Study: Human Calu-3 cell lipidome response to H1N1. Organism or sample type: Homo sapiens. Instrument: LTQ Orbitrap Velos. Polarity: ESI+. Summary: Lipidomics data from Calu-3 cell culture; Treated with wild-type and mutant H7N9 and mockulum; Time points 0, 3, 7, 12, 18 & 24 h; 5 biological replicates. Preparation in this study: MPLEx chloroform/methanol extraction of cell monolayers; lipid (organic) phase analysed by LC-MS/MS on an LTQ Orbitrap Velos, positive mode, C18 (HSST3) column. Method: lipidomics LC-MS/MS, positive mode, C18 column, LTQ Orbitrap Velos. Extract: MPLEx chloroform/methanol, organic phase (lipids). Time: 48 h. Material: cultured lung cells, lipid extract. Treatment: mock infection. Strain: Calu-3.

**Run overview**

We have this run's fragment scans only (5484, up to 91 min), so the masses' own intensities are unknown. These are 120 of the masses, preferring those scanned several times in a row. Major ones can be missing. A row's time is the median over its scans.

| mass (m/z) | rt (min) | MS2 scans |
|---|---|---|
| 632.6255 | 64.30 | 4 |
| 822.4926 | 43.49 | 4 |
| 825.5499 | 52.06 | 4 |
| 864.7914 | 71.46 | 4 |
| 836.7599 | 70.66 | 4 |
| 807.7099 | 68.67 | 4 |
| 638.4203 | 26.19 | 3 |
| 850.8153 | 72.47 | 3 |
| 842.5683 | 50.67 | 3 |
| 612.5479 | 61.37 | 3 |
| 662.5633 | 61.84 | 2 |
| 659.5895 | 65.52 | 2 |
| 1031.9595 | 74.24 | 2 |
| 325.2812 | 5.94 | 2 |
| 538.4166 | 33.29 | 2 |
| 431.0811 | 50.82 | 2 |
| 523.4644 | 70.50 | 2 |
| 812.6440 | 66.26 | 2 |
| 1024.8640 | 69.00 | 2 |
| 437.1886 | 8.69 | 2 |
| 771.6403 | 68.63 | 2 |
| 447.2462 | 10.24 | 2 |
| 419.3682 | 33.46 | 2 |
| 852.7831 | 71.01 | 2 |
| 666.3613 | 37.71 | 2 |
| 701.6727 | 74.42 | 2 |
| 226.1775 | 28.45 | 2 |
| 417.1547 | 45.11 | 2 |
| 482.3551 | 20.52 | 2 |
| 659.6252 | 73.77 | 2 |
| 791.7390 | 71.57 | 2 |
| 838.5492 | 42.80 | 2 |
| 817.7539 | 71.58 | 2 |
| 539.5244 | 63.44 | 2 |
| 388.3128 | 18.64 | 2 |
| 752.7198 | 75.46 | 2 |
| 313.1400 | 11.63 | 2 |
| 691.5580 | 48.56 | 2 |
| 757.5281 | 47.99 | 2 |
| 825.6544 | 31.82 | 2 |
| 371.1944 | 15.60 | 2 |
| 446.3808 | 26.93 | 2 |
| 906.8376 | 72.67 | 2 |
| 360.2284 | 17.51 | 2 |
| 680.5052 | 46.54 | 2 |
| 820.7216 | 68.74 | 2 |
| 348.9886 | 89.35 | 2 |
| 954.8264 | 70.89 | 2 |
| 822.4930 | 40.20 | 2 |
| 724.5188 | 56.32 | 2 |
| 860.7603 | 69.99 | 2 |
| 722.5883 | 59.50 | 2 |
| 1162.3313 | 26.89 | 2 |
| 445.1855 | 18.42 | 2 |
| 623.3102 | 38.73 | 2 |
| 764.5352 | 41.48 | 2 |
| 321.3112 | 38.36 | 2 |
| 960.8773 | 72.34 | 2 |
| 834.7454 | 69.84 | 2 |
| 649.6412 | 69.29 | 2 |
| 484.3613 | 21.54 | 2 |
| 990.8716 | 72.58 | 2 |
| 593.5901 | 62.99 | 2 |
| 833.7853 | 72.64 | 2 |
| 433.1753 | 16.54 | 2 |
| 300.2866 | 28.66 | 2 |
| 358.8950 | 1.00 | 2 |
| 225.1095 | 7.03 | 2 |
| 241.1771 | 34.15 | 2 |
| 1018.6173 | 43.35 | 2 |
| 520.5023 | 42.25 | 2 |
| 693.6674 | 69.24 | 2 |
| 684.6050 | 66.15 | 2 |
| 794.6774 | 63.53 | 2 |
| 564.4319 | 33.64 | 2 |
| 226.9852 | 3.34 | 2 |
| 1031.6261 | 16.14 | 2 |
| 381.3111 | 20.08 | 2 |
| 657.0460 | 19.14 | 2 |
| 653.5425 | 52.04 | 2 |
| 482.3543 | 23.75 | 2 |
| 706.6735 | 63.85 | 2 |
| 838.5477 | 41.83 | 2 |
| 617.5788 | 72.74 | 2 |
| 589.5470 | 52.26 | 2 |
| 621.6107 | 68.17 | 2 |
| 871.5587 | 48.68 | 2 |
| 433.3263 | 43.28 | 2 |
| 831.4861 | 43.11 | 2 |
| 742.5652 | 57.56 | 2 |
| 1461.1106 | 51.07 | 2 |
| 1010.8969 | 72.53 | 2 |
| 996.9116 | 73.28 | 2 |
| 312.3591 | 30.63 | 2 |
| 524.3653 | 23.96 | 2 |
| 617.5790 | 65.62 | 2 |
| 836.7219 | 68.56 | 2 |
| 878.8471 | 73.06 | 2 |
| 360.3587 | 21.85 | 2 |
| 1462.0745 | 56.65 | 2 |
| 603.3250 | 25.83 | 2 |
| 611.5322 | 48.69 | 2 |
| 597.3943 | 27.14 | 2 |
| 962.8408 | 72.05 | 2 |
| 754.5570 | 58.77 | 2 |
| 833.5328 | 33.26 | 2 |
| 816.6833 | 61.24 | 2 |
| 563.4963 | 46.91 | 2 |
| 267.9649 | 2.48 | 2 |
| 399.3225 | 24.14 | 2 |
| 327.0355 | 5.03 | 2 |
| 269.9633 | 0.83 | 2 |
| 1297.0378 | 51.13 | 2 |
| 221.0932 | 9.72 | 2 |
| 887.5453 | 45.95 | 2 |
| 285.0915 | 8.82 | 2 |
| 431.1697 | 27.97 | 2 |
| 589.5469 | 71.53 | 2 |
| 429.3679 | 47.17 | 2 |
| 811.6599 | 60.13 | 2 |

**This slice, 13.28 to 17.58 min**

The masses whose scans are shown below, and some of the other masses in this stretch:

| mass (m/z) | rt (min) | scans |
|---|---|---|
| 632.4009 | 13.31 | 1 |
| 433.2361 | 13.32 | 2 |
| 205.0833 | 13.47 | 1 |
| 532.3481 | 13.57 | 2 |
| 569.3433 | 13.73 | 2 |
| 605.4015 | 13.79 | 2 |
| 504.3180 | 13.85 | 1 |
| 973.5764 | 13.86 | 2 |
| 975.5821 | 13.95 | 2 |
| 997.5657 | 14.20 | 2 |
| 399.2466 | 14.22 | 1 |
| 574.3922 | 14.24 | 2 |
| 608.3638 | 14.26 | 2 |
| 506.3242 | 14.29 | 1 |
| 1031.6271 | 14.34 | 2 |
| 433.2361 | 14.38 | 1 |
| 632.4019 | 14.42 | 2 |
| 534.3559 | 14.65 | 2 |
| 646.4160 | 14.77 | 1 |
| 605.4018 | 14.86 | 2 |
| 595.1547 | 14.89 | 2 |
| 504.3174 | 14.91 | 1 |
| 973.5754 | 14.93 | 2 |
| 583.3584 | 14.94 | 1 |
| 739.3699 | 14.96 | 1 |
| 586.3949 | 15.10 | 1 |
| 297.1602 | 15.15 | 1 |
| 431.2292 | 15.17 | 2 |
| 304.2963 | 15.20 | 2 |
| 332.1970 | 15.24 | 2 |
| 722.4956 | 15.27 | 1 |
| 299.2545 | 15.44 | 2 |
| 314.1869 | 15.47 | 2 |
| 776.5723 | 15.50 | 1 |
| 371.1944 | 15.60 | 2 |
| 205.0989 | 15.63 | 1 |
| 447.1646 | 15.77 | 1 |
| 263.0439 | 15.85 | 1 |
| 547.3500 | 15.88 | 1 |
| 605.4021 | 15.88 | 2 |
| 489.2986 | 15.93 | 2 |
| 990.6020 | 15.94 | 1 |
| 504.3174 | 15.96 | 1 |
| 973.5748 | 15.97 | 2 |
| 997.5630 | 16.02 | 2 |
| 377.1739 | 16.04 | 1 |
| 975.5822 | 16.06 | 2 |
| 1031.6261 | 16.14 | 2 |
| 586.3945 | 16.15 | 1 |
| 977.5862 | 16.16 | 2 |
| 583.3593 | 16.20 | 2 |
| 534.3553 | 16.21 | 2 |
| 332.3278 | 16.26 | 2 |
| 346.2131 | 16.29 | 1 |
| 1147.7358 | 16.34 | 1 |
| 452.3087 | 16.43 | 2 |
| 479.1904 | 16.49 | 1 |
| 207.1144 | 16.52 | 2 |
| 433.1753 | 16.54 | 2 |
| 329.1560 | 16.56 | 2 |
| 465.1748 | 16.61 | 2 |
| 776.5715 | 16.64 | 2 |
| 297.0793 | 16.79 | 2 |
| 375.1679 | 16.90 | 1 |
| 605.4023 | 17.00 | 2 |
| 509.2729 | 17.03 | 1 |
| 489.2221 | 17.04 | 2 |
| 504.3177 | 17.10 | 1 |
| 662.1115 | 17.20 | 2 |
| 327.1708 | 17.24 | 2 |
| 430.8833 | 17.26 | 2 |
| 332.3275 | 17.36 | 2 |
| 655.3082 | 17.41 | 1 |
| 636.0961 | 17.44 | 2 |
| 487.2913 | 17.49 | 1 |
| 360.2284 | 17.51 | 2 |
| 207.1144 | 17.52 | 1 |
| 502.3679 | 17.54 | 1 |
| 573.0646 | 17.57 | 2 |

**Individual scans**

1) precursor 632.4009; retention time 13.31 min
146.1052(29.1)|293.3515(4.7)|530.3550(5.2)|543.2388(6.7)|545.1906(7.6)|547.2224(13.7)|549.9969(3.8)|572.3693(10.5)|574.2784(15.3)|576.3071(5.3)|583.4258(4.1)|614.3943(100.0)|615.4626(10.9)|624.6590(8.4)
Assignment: No annotation.

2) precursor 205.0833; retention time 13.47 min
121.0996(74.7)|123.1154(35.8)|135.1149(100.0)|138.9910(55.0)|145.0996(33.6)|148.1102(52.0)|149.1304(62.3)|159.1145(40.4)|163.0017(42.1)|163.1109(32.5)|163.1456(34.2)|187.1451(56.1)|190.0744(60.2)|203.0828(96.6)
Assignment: Tentative composition C10H14NaO3+. This spectrum alone may not be enough to confirm it.

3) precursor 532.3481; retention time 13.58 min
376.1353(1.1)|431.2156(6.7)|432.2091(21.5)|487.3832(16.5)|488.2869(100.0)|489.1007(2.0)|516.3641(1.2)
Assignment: Tentative formulas, best first: C27H50NO9+, score 0.23.

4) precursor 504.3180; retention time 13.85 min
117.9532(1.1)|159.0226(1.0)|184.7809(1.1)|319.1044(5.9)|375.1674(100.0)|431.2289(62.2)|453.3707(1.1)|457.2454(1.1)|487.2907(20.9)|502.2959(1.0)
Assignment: Neutral losses: NH3 to 487.2907. Tentative formulas, best first: C26H50NO4S2+, score 0.29.

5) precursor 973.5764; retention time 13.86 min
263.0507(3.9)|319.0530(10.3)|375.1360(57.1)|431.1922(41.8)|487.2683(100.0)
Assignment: Tentative composition C54H82N2NaO12+. This scan alone may not settle the call.

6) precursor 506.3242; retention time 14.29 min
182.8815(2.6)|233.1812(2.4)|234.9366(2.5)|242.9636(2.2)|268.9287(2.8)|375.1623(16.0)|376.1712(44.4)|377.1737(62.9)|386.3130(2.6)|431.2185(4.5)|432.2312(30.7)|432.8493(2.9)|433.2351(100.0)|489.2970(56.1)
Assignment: Neutral losses: NH3 to 489.2970. Tentative formulas, best first: C25H49NO7P+, score 0.74. If C25H49NO7P+: assigned ions: 489.2970 C25H46O7P+, 433.2351 C21H38O7P+, 377.1737 C17H30O7P+.

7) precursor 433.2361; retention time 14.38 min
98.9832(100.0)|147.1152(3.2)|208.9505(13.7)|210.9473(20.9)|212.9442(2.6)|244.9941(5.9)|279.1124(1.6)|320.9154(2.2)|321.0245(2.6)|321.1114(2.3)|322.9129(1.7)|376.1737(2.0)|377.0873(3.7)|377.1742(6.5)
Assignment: Tentative formulas, best first: C24H34KN4O+, score 0.61. Top candidate: [M+K]+ of C24H34N4O.

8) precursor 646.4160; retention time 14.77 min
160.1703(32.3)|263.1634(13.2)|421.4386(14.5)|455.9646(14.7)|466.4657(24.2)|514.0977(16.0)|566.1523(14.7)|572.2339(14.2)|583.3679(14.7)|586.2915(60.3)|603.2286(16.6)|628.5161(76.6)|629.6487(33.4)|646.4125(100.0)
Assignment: Fragments with one fitting formula: 160.1703 C9H22NO+.

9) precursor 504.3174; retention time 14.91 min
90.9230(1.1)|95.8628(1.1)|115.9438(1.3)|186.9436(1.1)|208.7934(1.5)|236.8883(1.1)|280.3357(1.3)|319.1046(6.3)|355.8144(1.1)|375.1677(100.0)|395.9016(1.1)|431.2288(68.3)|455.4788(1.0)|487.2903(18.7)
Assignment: Neutral losses: NH3 to 487.2903. Tentative formulas, best first: C26H50NO4S2+, score 0.28.

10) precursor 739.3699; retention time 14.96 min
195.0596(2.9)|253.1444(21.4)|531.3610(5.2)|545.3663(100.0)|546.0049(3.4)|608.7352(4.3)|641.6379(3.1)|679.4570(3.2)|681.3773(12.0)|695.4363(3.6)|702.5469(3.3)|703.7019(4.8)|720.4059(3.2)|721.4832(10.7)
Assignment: Tentative formulas, best first: C43H55N4O3S2+, score 0.16.

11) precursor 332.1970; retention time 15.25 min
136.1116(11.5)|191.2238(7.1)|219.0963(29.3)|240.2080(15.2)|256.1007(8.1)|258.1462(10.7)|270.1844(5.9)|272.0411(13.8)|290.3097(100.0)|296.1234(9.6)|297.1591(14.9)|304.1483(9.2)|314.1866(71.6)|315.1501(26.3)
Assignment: Neutral losses: H2O to 314.1866, H2O + NH3 to 297.1591. Fragments with one fitting formula: 136.1116 C9H14N+.

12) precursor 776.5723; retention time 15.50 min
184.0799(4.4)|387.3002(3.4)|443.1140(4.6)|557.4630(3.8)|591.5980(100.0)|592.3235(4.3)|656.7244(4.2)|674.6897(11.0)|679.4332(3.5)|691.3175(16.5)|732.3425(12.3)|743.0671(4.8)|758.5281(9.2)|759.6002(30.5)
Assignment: Tentative composition C38H82NO14+. This scan alone may not settle the call.

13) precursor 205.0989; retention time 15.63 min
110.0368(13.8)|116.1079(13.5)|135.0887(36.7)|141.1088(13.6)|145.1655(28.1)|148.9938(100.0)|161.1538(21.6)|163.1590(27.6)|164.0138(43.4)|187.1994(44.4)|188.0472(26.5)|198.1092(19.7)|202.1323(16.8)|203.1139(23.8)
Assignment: Not annotated.

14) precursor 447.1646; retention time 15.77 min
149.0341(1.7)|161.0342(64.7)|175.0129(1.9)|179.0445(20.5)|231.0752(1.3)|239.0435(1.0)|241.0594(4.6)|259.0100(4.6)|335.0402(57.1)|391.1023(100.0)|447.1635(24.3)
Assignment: Neutral losses: C4H8 to 391.1023. Tentative formulas, best first: C22H24N4NaO5+, score 0.09.

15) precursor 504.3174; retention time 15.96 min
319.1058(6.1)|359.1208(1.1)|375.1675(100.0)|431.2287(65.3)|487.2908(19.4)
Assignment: Neutral losses: NH3 to 487.2908. Tentative formulas, best first: C29H43N3NaO3+, score 0.14.

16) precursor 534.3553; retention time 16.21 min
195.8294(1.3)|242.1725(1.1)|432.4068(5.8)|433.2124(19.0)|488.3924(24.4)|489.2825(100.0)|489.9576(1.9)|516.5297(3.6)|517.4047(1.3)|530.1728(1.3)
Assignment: Tentative formulas, best first: C25H54NNaO7P+, score 0.23.

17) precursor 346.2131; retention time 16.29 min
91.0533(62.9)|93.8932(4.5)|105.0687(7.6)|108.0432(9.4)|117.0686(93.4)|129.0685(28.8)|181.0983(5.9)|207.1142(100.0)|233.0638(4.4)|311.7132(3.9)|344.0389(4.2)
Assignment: Tentative composition C19H28N3O3+.

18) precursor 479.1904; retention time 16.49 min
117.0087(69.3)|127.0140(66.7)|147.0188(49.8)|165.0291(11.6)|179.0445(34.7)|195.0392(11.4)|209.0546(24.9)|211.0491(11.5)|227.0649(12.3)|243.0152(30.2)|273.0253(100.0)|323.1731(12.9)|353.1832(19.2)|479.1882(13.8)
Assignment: Reads as calcium adduct ion (CaC18H35N2O10+).

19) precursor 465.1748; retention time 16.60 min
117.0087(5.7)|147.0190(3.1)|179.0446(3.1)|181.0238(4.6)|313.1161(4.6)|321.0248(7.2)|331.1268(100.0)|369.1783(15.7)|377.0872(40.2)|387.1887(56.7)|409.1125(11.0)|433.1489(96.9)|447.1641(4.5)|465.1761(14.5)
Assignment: Neutral losses: CH4O to 433.1489, C4H8 to 409.1125.

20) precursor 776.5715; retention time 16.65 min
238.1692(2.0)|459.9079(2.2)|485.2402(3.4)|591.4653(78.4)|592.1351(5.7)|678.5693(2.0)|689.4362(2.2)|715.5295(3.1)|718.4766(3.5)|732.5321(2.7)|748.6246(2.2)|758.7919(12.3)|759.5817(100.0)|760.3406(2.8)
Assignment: Ion formula C38H82NO14+; adduct and structure open. This scan alone may not settle the call. Much of the strong signal is not assigned to this ion.

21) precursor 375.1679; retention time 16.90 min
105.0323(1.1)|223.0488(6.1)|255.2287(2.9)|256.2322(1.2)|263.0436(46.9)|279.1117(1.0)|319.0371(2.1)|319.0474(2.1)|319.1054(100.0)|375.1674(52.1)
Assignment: Neutral losses: C4H8 to 319.1054. Tentative formulas, best first: C16H28N2O6P+, score 0.17.

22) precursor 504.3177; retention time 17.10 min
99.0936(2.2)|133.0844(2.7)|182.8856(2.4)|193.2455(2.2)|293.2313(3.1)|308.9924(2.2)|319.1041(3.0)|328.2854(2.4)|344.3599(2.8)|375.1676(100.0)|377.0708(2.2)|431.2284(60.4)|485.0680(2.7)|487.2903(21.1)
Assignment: Neutral losses: NH3 to 487.2903. Tentative formulas, best first: C26H50NO4S2+, score 0.24.

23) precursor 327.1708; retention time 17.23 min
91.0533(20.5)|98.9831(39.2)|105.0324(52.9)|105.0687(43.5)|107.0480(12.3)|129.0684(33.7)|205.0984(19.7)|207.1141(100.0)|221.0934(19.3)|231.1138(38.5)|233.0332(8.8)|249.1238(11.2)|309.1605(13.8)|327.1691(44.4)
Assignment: Tentative composition C19H23N2O3+. This scan alone may not settle the call.

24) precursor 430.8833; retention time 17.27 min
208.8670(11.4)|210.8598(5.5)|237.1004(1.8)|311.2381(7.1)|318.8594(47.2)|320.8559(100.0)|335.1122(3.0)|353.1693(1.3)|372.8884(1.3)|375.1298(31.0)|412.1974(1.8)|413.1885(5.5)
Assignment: Reads as inorganic or metal-containing ion.

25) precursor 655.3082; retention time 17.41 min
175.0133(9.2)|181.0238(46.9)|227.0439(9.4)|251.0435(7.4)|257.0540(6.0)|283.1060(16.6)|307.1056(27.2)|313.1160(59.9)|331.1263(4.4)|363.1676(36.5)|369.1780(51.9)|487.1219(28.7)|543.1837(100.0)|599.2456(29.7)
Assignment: Neutral losses: C4H8 to 599.2456. Tentative formulas, best first: C31H47N2O13+, score 0.13.

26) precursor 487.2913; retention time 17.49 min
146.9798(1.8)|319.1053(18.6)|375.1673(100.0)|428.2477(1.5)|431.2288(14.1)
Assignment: Neutral losses: C4H8 to 431.2288. Tentative formulas, best first: C26H39N4O5+, score 0.09.

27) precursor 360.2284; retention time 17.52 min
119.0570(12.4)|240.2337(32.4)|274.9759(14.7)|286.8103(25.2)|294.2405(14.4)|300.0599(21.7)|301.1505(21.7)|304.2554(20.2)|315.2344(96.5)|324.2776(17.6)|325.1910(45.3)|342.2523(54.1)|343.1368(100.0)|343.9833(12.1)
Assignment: Neutral losses: H2O + NH3 to 325.1910.

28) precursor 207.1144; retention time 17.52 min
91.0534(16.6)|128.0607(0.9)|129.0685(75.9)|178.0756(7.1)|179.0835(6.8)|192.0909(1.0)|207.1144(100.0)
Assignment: Neutral losses: C6H6 to 129.0685. Fragments with one fitting formula: 91.0534 C7H7+. Often a marker: 91.0534 (benzyl or tropylium); isomers are possible.

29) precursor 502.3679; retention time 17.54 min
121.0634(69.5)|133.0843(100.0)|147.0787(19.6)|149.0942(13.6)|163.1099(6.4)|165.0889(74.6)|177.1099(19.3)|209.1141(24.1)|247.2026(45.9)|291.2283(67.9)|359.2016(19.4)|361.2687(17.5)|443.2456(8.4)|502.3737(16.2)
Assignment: Tentative formulas, best first: C26H52N3O4S+, score 0.12.

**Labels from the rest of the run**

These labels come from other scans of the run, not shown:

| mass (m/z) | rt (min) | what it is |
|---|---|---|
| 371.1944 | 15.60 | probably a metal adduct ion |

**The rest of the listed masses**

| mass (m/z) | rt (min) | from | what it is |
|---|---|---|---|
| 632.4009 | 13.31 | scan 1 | not assigned |
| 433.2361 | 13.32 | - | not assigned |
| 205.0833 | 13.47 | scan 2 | tentatively C10H14NaO3+ |
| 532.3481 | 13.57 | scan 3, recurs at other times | not assigned (perhaps background, or a peak's tail) |
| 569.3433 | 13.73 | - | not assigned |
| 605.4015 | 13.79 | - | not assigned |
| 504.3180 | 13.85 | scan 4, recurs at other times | not assigned (perhaps background, or a peak's tail) |
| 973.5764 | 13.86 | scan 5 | tentatively C54H82N2NaO12+ |
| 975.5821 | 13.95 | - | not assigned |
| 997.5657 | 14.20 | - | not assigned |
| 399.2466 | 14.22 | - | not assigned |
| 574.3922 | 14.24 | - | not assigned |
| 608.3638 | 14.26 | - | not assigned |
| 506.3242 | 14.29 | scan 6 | not assigned |
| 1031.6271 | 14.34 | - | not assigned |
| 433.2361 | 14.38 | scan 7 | not assigned |
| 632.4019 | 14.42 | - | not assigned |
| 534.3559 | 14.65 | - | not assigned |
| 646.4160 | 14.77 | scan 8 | not assigned |
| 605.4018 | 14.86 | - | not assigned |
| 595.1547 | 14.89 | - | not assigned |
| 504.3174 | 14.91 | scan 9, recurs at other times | not assigned (perhaps background, or a peak's tail) |
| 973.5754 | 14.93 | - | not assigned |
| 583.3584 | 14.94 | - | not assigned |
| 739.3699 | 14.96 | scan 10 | not assigned |
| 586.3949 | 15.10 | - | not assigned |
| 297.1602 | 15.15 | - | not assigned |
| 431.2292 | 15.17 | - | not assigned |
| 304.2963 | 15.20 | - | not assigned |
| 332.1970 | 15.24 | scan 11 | not assigned |
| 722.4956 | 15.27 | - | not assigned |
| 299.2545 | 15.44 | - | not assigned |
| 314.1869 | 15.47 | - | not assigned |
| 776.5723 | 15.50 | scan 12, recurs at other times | tentatively C38H82NO14+ (perhaps background, or a peak's tail) |
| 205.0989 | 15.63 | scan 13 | not assigned |
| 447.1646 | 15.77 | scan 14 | not assigned |
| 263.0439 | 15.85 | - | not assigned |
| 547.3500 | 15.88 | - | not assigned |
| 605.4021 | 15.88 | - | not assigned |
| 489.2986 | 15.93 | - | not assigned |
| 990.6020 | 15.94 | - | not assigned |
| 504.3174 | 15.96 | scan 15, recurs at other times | not assigned (perhaps background, or a peak's tail) |
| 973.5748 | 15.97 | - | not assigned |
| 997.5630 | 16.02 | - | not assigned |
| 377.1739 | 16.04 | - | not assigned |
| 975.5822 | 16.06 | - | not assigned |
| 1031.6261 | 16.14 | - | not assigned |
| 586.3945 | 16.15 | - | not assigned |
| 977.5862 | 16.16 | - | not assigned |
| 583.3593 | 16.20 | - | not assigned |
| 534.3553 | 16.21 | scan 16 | not assigned |
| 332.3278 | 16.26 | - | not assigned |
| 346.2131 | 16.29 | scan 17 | tentatively C19H28N3O3+ |
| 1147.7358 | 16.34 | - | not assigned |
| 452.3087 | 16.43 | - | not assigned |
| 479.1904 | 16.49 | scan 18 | probably a calcium adduct ion |
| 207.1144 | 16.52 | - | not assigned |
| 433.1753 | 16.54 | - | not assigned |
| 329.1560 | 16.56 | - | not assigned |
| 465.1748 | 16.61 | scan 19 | not assigned |
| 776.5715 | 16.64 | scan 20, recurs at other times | probably C38H82NO14+ (the spectrum may be mixed) (perhaps background, or a peak's tail) |
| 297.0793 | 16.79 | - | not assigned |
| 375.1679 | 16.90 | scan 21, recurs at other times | not assigned (perhaps background, or a peak's tail) |
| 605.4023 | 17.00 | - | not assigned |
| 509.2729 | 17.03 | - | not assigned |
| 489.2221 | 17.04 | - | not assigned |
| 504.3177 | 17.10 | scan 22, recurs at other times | not assigned (perhaps background, or a peak's tail) |
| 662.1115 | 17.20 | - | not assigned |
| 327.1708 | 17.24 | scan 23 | tentatively C19H23N2O3+ |
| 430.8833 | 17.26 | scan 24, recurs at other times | probably an inorganic or metal-containing ion (perhaps background, or a peak's tail) |
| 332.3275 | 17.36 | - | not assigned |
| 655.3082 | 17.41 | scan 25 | not assigned |
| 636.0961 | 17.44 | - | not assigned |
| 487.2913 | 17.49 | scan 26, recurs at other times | not assigned (perhaps background, or a peak's tail) |
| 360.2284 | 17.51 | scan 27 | not assigned |
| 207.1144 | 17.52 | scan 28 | not assigned |
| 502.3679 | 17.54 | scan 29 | not assigned |
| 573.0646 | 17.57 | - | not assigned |